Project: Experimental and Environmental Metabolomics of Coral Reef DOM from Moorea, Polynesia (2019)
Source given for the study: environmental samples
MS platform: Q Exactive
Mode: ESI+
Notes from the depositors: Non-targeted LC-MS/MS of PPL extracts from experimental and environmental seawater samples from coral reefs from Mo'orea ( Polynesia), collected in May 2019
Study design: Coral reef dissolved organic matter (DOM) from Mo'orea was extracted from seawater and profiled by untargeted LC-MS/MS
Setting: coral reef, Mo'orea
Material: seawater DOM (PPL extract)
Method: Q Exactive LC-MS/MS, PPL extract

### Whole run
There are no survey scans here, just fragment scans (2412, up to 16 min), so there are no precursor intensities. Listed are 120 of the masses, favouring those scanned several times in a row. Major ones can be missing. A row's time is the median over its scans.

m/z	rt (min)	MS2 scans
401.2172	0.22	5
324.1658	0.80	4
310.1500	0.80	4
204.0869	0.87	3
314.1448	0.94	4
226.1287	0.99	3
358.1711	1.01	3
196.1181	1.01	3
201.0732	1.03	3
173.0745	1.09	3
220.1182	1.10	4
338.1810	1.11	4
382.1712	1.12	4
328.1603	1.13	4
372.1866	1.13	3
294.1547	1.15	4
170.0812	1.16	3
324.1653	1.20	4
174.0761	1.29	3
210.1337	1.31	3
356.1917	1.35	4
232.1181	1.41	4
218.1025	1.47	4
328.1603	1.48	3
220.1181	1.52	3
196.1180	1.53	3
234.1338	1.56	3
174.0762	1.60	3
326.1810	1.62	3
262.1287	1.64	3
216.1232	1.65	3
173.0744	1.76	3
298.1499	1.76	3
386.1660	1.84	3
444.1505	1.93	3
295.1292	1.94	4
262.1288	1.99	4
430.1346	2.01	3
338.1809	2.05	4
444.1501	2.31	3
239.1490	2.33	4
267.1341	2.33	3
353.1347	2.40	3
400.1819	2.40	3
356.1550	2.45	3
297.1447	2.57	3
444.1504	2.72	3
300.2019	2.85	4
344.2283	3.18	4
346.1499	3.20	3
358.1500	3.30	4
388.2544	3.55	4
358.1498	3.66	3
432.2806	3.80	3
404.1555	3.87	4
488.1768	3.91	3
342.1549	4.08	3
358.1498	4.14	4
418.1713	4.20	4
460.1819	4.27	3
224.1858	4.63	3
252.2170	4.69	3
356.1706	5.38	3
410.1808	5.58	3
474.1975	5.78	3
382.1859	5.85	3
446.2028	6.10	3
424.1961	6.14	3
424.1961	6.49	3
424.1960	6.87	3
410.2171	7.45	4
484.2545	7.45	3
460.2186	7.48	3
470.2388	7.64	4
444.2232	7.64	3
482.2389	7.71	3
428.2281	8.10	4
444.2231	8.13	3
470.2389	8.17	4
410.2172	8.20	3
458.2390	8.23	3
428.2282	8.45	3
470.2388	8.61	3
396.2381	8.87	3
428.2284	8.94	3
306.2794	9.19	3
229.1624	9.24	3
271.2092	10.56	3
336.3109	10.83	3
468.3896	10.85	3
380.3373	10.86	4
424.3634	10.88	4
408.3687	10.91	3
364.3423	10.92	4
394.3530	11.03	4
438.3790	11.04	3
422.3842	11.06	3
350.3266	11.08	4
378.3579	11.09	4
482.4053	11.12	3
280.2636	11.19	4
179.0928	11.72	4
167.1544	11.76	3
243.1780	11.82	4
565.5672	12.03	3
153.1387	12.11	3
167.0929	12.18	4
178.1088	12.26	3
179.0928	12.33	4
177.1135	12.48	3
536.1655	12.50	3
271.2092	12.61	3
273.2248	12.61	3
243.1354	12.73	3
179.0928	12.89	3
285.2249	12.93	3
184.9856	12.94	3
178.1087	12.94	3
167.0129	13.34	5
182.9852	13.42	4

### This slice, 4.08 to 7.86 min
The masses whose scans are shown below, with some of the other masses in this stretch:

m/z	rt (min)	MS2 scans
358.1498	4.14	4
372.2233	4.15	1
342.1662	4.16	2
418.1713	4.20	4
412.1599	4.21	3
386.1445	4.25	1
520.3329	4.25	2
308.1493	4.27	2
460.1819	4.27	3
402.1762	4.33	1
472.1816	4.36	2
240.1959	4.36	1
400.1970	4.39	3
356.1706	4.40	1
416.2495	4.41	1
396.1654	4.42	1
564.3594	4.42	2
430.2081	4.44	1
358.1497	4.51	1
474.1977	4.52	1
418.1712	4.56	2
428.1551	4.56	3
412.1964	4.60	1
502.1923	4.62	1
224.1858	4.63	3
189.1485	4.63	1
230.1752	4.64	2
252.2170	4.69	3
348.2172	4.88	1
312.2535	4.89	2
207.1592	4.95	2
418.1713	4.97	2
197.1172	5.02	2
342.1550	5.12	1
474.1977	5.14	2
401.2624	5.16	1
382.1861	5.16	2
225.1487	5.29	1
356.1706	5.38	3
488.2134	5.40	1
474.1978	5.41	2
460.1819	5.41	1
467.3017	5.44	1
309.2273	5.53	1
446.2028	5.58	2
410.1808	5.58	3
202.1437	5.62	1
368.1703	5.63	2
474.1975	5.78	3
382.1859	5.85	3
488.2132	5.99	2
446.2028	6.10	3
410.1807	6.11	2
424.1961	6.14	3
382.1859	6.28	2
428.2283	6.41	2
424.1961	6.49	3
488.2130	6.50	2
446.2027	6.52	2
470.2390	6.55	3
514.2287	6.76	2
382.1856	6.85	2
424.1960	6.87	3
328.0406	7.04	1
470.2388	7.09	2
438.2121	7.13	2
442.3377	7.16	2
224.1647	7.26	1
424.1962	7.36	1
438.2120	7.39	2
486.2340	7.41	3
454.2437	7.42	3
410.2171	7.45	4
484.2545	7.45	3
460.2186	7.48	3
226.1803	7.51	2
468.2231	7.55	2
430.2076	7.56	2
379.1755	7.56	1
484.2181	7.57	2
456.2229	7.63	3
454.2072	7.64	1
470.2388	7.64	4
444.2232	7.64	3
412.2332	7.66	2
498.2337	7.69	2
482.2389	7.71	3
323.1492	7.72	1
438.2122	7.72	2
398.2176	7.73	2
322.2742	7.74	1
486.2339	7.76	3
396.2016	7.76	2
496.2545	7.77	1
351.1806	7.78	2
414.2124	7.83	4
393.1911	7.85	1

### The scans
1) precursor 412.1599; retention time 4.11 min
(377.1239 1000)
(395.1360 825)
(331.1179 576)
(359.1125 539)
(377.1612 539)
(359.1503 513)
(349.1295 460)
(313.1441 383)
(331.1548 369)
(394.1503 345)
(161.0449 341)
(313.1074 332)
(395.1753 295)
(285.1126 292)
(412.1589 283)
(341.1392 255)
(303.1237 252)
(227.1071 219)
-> The ion is C19H26NO9+. (p = 0.99).
Peaks:
- 161.0449: C6H9O5+
- 227.1071: C15H15O2+
- 285.1126: C17H17O4+
- 303.1237: C17H19O5+
- 313.1074: C18H17O5+
- 331.1179: C18H19O6+
- 349.1295: C18H21O7+
- 359.1125: C19H19O7+
- 377.1239: C19H21O8+
- 394.1503: C19H24NO8+
- 412.1589: C19H26NO9+ precursor

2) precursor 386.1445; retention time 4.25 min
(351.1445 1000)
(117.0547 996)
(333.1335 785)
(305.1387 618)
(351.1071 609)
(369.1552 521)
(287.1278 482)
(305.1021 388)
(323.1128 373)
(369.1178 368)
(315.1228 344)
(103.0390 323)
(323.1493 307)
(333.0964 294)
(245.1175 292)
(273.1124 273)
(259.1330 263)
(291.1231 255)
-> C17H24NO9+; most likely C17H20O9 as [M+NH4]+. No structure assigned. (p = 0.92).
Peaks:
- 103.0390: C4H7O3+
- 117.0547: C5H9O3+
- 245.1175: C15H17O3+
- 259.1330: C16H19O3+
- 273.1124: C16H17O4+
- 291.1231: C16H19O5+
- 305.1021: C16H17O6+
- 323.1128: C16H19O7+
- 333.0964: C17H17O7+
- 351.1071: C17H19O8+
- 369.1178: C17H21O9+

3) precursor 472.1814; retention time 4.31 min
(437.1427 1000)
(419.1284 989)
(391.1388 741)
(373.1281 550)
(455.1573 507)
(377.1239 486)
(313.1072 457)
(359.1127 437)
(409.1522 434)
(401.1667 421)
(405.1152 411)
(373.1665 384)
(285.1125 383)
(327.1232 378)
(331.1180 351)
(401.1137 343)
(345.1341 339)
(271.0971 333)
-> C21H30NO11+; most likely C21H26O11 as [M+NH4]+. No structure assigned. (p = 0.98).
Peaks:
- 313.1072: C18H17O5+
- 327.1232: C19H19O5+
- 331.1180: C18H19O6+
- 345.1341: C19H21O6+
- 359.1127: C19H19O7+
- 373.1281: C20H21O7+
- 377.1239: C19H21O8+
- 391.1388: C20H23O8+

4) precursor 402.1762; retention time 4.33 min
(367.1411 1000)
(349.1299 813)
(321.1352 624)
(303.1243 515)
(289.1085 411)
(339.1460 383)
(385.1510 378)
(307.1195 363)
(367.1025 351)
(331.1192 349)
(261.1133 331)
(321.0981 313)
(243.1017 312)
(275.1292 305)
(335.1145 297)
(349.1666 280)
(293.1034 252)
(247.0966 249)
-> C18H28NO9+; most likely C18H24O9 as [M+NH4]+. No structure assigned.

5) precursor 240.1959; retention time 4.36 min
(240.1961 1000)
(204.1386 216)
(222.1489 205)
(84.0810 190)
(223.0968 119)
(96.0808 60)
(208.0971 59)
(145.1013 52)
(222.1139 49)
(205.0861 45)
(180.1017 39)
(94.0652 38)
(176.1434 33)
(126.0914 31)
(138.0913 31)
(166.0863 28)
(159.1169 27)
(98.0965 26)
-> Ion formula probably C14H26NO2+. This ion alone may not settle the call.

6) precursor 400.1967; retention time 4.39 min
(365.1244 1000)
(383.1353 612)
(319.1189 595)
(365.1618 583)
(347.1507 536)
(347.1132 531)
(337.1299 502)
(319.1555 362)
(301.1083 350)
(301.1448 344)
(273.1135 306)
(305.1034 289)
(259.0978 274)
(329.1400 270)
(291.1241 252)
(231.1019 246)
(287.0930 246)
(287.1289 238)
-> C19H30NO8+; most likely C19H26O8 as [M+NH4]+. No structure assigned.

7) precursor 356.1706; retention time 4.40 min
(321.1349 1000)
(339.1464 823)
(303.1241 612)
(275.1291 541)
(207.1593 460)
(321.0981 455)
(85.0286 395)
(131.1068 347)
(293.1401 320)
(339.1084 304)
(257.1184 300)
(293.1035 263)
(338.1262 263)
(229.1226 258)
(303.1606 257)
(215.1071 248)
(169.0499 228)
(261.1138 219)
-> C17H26NO7+; most likely C17H22O7 as [M+NH4]+. No structure assigned.

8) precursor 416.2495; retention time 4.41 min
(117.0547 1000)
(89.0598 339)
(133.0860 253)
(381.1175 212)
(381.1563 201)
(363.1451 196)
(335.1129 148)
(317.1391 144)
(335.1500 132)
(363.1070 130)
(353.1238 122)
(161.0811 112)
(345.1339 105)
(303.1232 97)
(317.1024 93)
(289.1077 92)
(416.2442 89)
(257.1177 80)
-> C17H38NO10+; most likely C17H34O10 as [M+NH4]+. No structure assigned. This scan alone may not settle the call. (p = 0.87).
Peaks:
- 89.0598: C4H9O2+
- 117.0547: C5H9O3+
- 133.0860: C6H13O3+
- 161.0811: C7H13O4+
Ranked candidates for C17H34O10 [M+NH4]+:
- O=C(O)CCOCCOCCOCCOCCOCCOCCOCCO (0.08)
- COC(=O)COCCOCCOCCOCCOCCOCCOCCO (0.08)
- something else (0.84)

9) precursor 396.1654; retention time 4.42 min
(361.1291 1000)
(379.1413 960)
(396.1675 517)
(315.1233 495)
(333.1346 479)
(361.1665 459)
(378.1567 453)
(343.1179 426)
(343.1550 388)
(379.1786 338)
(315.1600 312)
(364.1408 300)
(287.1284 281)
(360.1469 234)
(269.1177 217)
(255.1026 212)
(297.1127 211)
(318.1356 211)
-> C19H26NO8+; most likely C19H22O8 as [M+NH4]+. No structure assigned.

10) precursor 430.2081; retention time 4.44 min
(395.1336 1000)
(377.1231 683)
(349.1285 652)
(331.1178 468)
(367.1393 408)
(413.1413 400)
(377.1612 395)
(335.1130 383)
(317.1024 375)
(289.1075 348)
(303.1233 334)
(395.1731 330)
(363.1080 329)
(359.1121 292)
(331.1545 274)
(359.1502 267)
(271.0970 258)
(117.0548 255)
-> Likely metal adduct ion. (p = 0.71)

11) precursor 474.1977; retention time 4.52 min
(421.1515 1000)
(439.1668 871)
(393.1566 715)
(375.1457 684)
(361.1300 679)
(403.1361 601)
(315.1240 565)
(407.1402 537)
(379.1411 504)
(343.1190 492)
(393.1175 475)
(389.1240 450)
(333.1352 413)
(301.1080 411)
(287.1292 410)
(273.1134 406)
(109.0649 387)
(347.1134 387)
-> The ion is C21H32NO11+.

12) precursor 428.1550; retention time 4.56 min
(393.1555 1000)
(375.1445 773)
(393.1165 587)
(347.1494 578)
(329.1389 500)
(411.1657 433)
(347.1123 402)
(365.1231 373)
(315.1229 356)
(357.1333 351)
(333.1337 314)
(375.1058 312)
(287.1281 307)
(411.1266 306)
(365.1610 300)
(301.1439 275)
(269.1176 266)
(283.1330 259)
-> C19H26NO10+; most likely C19H22O10 as [M+NH4]+. No structure assigned. (p = 0.90).
Peaks:
- 269.1176: C17H17O3+
- 283.1330: C18H19O3+
- 287.1281: C17H19O4+
- 301.1439: C18H21O4+
- 315.1229: C18H19O5+
- 333.1337: C18H21O6+
- 347.1123: C18H19O7+
- 365.1231: C18H21O8+

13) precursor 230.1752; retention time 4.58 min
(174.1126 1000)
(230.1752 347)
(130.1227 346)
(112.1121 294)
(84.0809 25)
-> [M+H]+ of C12H23NO3, probably Icaridin, CCC(C)OC(=O)N1CCCCC1CCO. (p = 0.81). Class: Piperidines.
Peaks:
- 112.1121: C7H14N+
- 130.1227: C7H16NO+ from *N1CCCCC1CCO
- 174.1126: C8H16NO3+ from *OC(=O)N1CCCCC1CCO
- 230.1752: C12H24NO3+ precursor
Ranked candidates for C12H23NO3 [M+H]+:
- Icaridin, CCC(C)OC(=O)N1CCCCC1CCO (0.81)
- something else (0.19)

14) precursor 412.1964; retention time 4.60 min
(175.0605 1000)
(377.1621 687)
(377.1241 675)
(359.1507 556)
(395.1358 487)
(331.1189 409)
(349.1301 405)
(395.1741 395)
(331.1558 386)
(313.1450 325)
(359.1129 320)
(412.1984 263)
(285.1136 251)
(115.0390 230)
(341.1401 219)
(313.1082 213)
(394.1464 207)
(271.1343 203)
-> C20H30NO8+; most likely C20H26O8 as [M+NH4]+. No structure assigned.

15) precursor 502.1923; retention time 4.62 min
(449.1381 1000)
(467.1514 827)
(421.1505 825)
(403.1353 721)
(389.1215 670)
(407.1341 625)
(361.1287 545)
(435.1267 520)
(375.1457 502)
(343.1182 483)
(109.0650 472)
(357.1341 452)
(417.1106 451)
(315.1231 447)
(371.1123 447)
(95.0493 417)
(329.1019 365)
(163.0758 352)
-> C22H32NO12+; most likely C22H28O12 as [M+NH4]+. No structure assigned. (p = 0.94).
Peaks:
- 95.0493: C6H7O+
- 109.0650: C7H9O+
- 163.0758: C10H11O2+
- 343.1182: C19H19O6+
- 357.1341: C20H21O6+
- 361.1287: C19H21O7+
- 371.1123: C20H19O7+
- 407.1341: C20H23O9+
- 421.1505: C21H25O9+
Ranked candidates for C22H28O12 [M+NH4]+:
- COC(=O)C12OCC34C(CC(C(C)=O)C(C)(CC(=O)O)C3C(O)C1O)OC(=O)C(OC(C)=O)C24 (0.24)
- something else (0.76)

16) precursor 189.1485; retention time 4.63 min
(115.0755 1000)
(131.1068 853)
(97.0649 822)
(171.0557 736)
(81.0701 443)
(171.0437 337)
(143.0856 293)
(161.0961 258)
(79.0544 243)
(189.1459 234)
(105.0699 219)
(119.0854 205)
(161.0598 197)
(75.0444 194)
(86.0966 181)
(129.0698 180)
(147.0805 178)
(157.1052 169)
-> Fragments with one fitting formula: 131.1068 C7H15O2+, 115.0755 C6H11O2+, 75.0444 C3H7O2+.

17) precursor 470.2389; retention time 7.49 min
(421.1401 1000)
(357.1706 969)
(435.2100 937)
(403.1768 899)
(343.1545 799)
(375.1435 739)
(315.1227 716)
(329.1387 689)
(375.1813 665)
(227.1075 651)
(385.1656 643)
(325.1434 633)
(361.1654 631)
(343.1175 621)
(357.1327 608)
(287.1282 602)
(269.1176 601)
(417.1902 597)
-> The ion is C23H36NO9+.

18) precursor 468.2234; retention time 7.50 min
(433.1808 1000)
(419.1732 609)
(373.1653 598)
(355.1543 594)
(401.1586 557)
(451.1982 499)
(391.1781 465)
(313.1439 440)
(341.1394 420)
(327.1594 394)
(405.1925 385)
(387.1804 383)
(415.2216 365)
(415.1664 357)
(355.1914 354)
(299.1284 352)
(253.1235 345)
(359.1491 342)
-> The ion is C23H34NO9+. (p = 1.00).
Peaks:
- 253.1235: C17H17O2+
- 327.1594: C20H23O4+
- 341.1394: C20H21O5+
- 355.1543: C21H23O5+
- 355.1914: C22H27O4+
- 359.1491: C20H23O6+
- 373.1653: C21H25O6+
- 387.1804: C22H27O6+
- 415.2216: C20H33NO8+•

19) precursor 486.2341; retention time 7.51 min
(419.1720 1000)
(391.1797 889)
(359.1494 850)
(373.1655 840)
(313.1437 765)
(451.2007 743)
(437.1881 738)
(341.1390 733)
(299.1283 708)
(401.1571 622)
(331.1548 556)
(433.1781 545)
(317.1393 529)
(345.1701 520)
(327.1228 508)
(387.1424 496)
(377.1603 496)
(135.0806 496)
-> C23H36NO10+; most likely C23H32O10 as [M+NH4]+. No structure assigned.

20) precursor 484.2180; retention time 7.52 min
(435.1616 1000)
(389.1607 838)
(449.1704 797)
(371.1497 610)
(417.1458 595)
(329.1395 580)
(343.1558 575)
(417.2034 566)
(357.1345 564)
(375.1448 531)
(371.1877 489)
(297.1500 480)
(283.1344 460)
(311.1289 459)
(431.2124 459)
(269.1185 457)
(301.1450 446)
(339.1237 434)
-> C23H34NO10+; most likely C23H30O10 as [M+NH4]+. No structure assigned.

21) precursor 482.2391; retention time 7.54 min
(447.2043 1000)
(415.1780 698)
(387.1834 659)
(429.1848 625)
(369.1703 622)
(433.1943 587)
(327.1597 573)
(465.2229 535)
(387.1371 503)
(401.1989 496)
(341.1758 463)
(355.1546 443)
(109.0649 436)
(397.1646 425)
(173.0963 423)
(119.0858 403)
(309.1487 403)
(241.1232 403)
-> C24H36NO9+; most likely C24H32O9 as [M+NH4]+. No structure assigned. (p = 0.95).
Peaks:
- 109.0649: C7H9O+
- 119.0858: C9H11+
- 173.0963: C12H13O+
- 241.1232: C16H17O2+
- 341.1758: C21H25O4+
- 355.1546: C21H23O5+
- 369.1703: C22H25O5+
- 397.1646: C23H25O6+

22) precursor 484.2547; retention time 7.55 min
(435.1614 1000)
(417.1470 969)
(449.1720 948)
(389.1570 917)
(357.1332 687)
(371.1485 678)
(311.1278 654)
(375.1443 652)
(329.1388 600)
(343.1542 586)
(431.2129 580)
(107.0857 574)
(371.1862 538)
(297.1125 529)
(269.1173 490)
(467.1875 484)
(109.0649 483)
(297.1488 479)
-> The ion is C24H38NO9+.

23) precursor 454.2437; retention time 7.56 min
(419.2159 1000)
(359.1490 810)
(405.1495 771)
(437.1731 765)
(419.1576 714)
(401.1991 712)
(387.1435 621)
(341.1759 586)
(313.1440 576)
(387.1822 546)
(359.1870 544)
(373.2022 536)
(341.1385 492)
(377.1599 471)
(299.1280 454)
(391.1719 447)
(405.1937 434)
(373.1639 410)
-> C23H36NO8+; most likely C23H32O8 as [M+NH4]+. No structure assigned.

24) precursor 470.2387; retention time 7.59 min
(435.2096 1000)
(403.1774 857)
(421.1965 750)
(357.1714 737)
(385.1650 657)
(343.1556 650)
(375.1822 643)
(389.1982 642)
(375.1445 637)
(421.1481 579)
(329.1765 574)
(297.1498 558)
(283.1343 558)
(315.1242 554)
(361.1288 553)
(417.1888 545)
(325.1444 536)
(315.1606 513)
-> The ion is C23H36NO9+.

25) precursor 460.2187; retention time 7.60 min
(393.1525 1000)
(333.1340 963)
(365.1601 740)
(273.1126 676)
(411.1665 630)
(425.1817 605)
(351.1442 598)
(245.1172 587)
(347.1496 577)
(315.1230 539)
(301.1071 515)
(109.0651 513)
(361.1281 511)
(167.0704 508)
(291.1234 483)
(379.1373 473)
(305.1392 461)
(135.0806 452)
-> C21H34NO10+; most likely C21H30O10 as [M+NH4]+. No structure assigned. (p = 0.88).
Peaks:
- 109.0651: C7H9O+
- 135.0806: C9H11O+
- 167.0704: C9H11O3+
- 245.1172: C15H17O3+
- 315.1230: C18H19O5+
- 333.1340: C18H21O6+
- 347.1496: C19H23O6+
- 351.1442: C18H23O7+
- 361.1281: C19H21O7+
- 365.1601: C19H25O7+
- 411.1665: C20H27O9+
- 425.1817: C21H29O9+

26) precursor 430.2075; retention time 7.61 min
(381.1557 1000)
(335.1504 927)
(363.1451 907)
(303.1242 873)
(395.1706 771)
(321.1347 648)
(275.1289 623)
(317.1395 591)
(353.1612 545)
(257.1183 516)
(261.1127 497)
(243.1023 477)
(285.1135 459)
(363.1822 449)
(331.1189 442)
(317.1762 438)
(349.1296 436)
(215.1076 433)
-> C20H32NO9+; most likely C20H28O9 as [M+NH4]+. No structure assigned.

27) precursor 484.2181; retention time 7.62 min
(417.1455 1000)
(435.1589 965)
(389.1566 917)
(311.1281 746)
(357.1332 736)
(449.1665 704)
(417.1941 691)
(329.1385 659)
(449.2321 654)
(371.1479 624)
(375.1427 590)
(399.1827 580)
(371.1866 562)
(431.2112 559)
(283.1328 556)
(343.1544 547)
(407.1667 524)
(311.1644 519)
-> C23H34NO10+; most likely C23H30O10 as [M+NH4]+. No structure assigned.

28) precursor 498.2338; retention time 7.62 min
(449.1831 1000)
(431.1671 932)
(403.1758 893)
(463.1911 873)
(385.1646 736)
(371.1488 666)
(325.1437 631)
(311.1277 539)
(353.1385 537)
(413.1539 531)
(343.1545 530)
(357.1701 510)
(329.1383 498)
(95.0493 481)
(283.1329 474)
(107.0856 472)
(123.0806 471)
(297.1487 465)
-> C24H36NO10+; most likely C24H32O10 as [M+NH4]+. No structure assigned. (p = 0.96).
Peaks:
- 95.0493: C6H7O+
- 107.0856: C8H11+
- 123.0806: C8H11O+
- 353.1385: C21H21O5+
- 357.1701: C21H25O5+
- 371.1488: C21H23O6+
- 385.1646: C22H25O6+
- 403.1758: C22H27O7+

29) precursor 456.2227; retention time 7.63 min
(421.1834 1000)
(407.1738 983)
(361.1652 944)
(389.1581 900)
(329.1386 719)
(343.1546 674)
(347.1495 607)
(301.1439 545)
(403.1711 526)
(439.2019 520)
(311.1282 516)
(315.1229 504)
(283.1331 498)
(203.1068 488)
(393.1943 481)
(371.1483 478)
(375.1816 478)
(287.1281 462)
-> C22H34NO9+; most likely C22H30O9 as [M+NH4]+. No structure assigned. (p = 0.98).
Peaks:
- 203.1068: C13H15O2+
- 311.1282: C19H19O4+
- 329.1386: C19H21O5+
- 343.1546: C20H23O5+
- 347.1495: C19H23O6+
- 361.1652: C20H25O6+
- 371.1483: C21H23O6+
- 375.1816: C21H27O6+

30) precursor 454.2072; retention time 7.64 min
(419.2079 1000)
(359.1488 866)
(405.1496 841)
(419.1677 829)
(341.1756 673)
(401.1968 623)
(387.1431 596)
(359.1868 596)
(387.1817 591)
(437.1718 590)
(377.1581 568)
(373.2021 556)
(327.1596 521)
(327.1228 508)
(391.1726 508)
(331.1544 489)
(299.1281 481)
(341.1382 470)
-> C22H32NO9+; most likely C22H28O9 as [M+NH4]+. No structure assigned. (p = 0.96).
Peaks:
- 327.1228: C19H19O5+
- 327.1596: C20H23O4+
- 331.1544: C19H23O5+
- 341.1382: C20H21O5+
- 341.1756: C21H25O4+
- 359.1488: C20H23O6+
- 387.1431: C21H23O7+

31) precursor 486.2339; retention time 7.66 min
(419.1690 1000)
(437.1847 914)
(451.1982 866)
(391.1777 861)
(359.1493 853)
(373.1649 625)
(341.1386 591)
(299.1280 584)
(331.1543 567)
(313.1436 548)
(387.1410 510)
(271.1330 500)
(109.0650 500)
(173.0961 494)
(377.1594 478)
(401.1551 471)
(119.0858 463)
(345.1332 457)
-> C23H36NO10+; most likely C23H32O10 as [M+NH4]+. No structure assigned. (p = 0.96).
Peaks:
- 109.0650: C7H9O+
- 119.0858: C9H11+
- 173.0961: C12H13O+
- 341.1386: C20H21O5+
- 359.1493: C20H23O6+
- 373.1649: C21H25O6+
- 377.1594: C20H25O7+

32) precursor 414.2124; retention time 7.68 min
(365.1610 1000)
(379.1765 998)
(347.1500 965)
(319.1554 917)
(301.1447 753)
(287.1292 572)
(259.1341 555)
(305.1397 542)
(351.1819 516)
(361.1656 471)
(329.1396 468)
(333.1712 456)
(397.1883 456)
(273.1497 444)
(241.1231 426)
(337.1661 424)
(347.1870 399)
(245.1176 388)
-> C20H32NO8+; most likely C20H28O8 as [M+NH4]+. No structure assigned.

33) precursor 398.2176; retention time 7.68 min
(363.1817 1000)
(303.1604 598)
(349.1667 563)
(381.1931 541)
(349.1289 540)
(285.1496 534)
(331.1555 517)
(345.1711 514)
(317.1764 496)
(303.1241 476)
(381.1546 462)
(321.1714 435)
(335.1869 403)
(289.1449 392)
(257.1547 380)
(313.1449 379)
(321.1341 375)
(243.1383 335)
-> C20H32NO7+; most likely C20H28O7 as [M+NH4]+. No structure assigned.

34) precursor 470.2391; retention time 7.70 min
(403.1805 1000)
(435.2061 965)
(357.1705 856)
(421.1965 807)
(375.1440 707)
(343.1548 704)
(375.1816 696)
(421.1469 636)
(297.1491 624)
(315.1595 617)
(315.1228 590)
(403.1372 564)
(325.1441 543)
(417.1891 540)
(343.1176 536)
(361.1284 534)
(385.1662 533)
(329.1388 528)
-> C23H36NO9+; most likely C23H32O9 as [M+NH4]+. No structure assigned.

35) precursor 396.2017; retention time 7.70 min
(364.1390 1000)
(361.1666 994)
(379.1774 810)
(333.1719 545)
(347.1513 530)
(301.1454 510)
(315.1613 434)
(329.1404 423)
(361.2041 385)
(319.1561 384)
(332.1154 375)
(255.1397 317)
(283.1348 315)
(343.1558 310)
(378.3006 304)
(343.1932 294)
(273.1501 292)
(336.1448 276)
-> The ion is C20H30NO7+. This scan alone may not settle the call.

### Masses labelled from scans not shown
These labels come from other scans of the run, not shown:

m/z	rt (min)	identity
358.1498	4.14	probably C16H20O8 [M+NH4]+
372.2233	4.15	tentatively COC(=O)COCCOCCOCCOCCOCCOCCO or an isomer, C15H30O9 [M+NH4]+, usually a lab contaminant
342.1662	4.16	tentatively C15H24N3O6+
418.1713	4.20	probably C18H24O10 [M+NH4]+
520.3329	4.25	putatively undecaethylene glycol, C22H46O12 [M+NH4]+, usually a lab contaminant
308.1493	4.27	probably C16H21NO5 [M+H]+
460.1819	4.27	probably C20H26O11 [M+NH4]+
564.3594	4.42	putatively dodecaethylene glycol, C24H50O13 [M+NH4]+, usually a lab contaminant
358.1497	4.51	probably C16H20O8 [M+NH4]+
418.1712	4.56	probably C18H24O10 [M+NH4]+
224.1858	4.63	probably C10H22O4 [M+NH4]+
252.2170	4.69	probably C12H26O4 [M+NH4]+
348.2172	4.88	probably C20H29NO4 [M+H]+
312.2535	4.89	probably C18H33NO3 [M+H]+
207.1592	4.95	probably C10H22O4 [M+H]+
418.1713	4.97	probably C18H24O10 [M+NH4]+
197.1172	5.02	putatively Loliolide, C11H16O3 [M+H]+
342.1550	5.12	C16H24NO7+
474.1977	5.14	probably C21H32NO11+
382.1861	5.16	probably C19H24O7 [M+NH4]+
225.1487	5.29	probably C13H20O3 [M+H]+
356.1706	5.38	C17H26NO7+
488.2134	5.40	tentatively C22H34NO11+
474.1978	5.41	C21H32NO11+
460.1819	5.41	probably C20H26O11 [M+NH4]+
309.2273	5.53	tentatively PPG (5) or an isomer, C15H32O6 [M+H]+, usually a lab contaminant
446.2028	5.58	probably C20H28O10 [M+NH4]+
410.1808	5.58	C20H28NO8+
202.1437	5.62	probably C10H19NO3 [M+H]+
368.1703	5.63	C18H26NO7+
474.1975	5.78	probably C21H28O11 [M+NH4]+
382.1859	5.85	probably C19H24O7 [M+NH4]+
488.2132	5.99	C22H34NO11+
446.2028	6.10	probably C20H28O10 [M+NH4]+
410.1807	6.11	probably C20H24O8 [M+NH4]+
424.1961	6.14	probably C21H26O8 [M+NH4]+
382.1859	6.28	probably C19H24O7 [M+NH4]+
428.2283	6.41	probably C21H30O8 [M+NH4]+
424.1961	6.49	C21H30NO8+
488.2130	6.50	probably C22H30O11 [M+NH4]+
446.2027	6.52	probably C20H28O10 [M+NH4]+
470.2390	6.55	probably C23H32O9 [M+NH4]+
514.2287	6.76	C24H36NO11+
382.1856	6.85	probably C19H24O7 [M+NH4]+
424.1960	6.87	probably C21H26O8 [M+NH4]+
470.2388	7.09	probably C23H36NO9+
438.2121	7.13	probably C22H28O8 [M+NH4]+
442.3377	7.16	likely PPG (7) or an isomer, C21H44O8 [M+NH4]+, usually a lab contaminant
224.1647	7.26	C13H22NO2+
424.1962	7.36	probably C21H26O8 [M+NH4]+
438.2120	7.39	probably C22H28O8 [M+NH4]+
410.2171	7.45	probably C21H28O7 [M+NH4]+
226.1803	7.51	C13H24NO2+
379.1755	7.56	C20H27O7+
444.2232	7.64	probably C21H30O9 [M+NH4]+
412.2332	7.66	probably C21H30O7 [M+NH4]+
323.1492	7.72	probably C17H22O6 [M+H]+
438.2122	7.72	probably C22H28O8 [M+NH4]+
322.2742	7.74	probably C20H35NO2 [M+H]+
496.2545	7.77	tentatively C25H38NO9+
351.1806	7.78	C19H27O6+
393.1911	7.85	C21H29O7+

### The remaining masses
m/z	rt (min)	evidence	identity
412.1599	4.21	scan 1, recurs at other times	C19H26NO9+ (perhaps background, or a peak's tail)
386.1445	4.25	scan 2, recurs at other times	probably C17H20O9 [M+NH4]+ (perhaps background, or a peak's tail)
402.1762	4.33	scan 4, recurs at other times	probably C18H24O9 [M+NH4]+ (perhaps background, or a peak's tail)
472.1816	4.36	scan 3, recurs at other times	probably C21H26O11 [M+NH4]+ (perhaps background, or a peak's tail)
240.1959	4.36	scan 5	tentatively C14H26NO2+
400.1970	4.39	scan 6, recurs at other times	probably C19H26O8 [M+NH4]+ (perhaps background, or a peak's tail)
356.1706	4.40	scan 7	probably C17H22O7 [M+NH4]+
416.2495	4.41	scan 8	probably C17H34O10 [M+NH4]+
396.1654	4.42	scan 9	probably C19H22O8 [M+NH4]+
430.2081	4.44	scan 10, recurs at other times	probably a metal adduct ion (perhaps background, or a peak's tail)
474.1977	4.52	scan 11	probably C21H32NO11+
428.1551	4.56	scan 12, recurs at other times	probably C19H22O10 [M+NH4]+ (perhaps background, or a peak's tail)
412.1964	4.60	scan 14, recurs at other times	probably C20H26O8 [M+NH4]+ (perhaps background, or a peak's tail)
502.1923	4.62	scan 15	probably C22H28O12 [M+NH4]+
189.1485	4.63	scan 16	not assigned
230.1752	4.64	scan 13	likely Icaridin, C12H23NO3 [M+H]+
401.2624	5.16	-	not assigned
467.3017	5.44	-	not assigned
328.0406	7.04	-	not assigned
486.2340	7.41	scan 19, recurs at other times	probably C23H32O10 [M+NH4]+ (perhaps background, or a peak's tail)
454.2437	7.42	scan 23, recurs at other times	probably C23H32O8 [M+NH4]+ (perhaps background, or a peak's tail)
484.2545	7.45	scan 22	probably C24H38NO9+
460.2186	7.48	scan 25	probably C21H30O10 [M+NH4]+
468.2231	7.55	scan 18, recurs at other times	C23H34NO9+ (perhaps background, or a peak's tail)
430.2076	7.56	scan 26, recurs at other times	probably C20H28O9 [M+NH4]+ (perhaps background, or a peak's tail)
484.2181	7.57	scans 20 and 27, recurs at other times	probably C23H30O10 [M+NH4]+ (perhaps background, or a peak's tail)
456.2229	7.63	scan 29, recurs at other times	probably C22H30O9 [M+NH4]+ (perhaps background, or a peak's tail)
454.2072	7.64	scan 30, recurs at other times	probably C22H28O9 [M+NH4]+ (perhaps background, or a peak's tail)
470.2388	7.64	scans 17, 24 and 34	probably C23H32O9 [M+NH4]+
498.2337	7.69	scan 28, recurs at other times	probably C24H32O10 [M+NH4]+ (perhaps background, or a peak's tail)
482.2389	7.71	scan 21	probably C24H32O9 [M+NH4]+
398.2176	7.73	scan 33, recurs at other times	probably C20H28O7 [M+NH4]+ (perhaps background, or a peak's tail)
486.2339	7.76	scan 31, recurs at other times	probably C23H32O10 [M+NH4]+ (perhaps background, or a peak's tail)
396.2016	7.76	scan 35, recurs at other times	probably C20H30NO7+ (perhaps background, or a peak's tail)
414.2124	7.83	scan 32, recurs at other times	probably C20H28O8 [M+NH4]+ (perhaps background, or a peak's tail)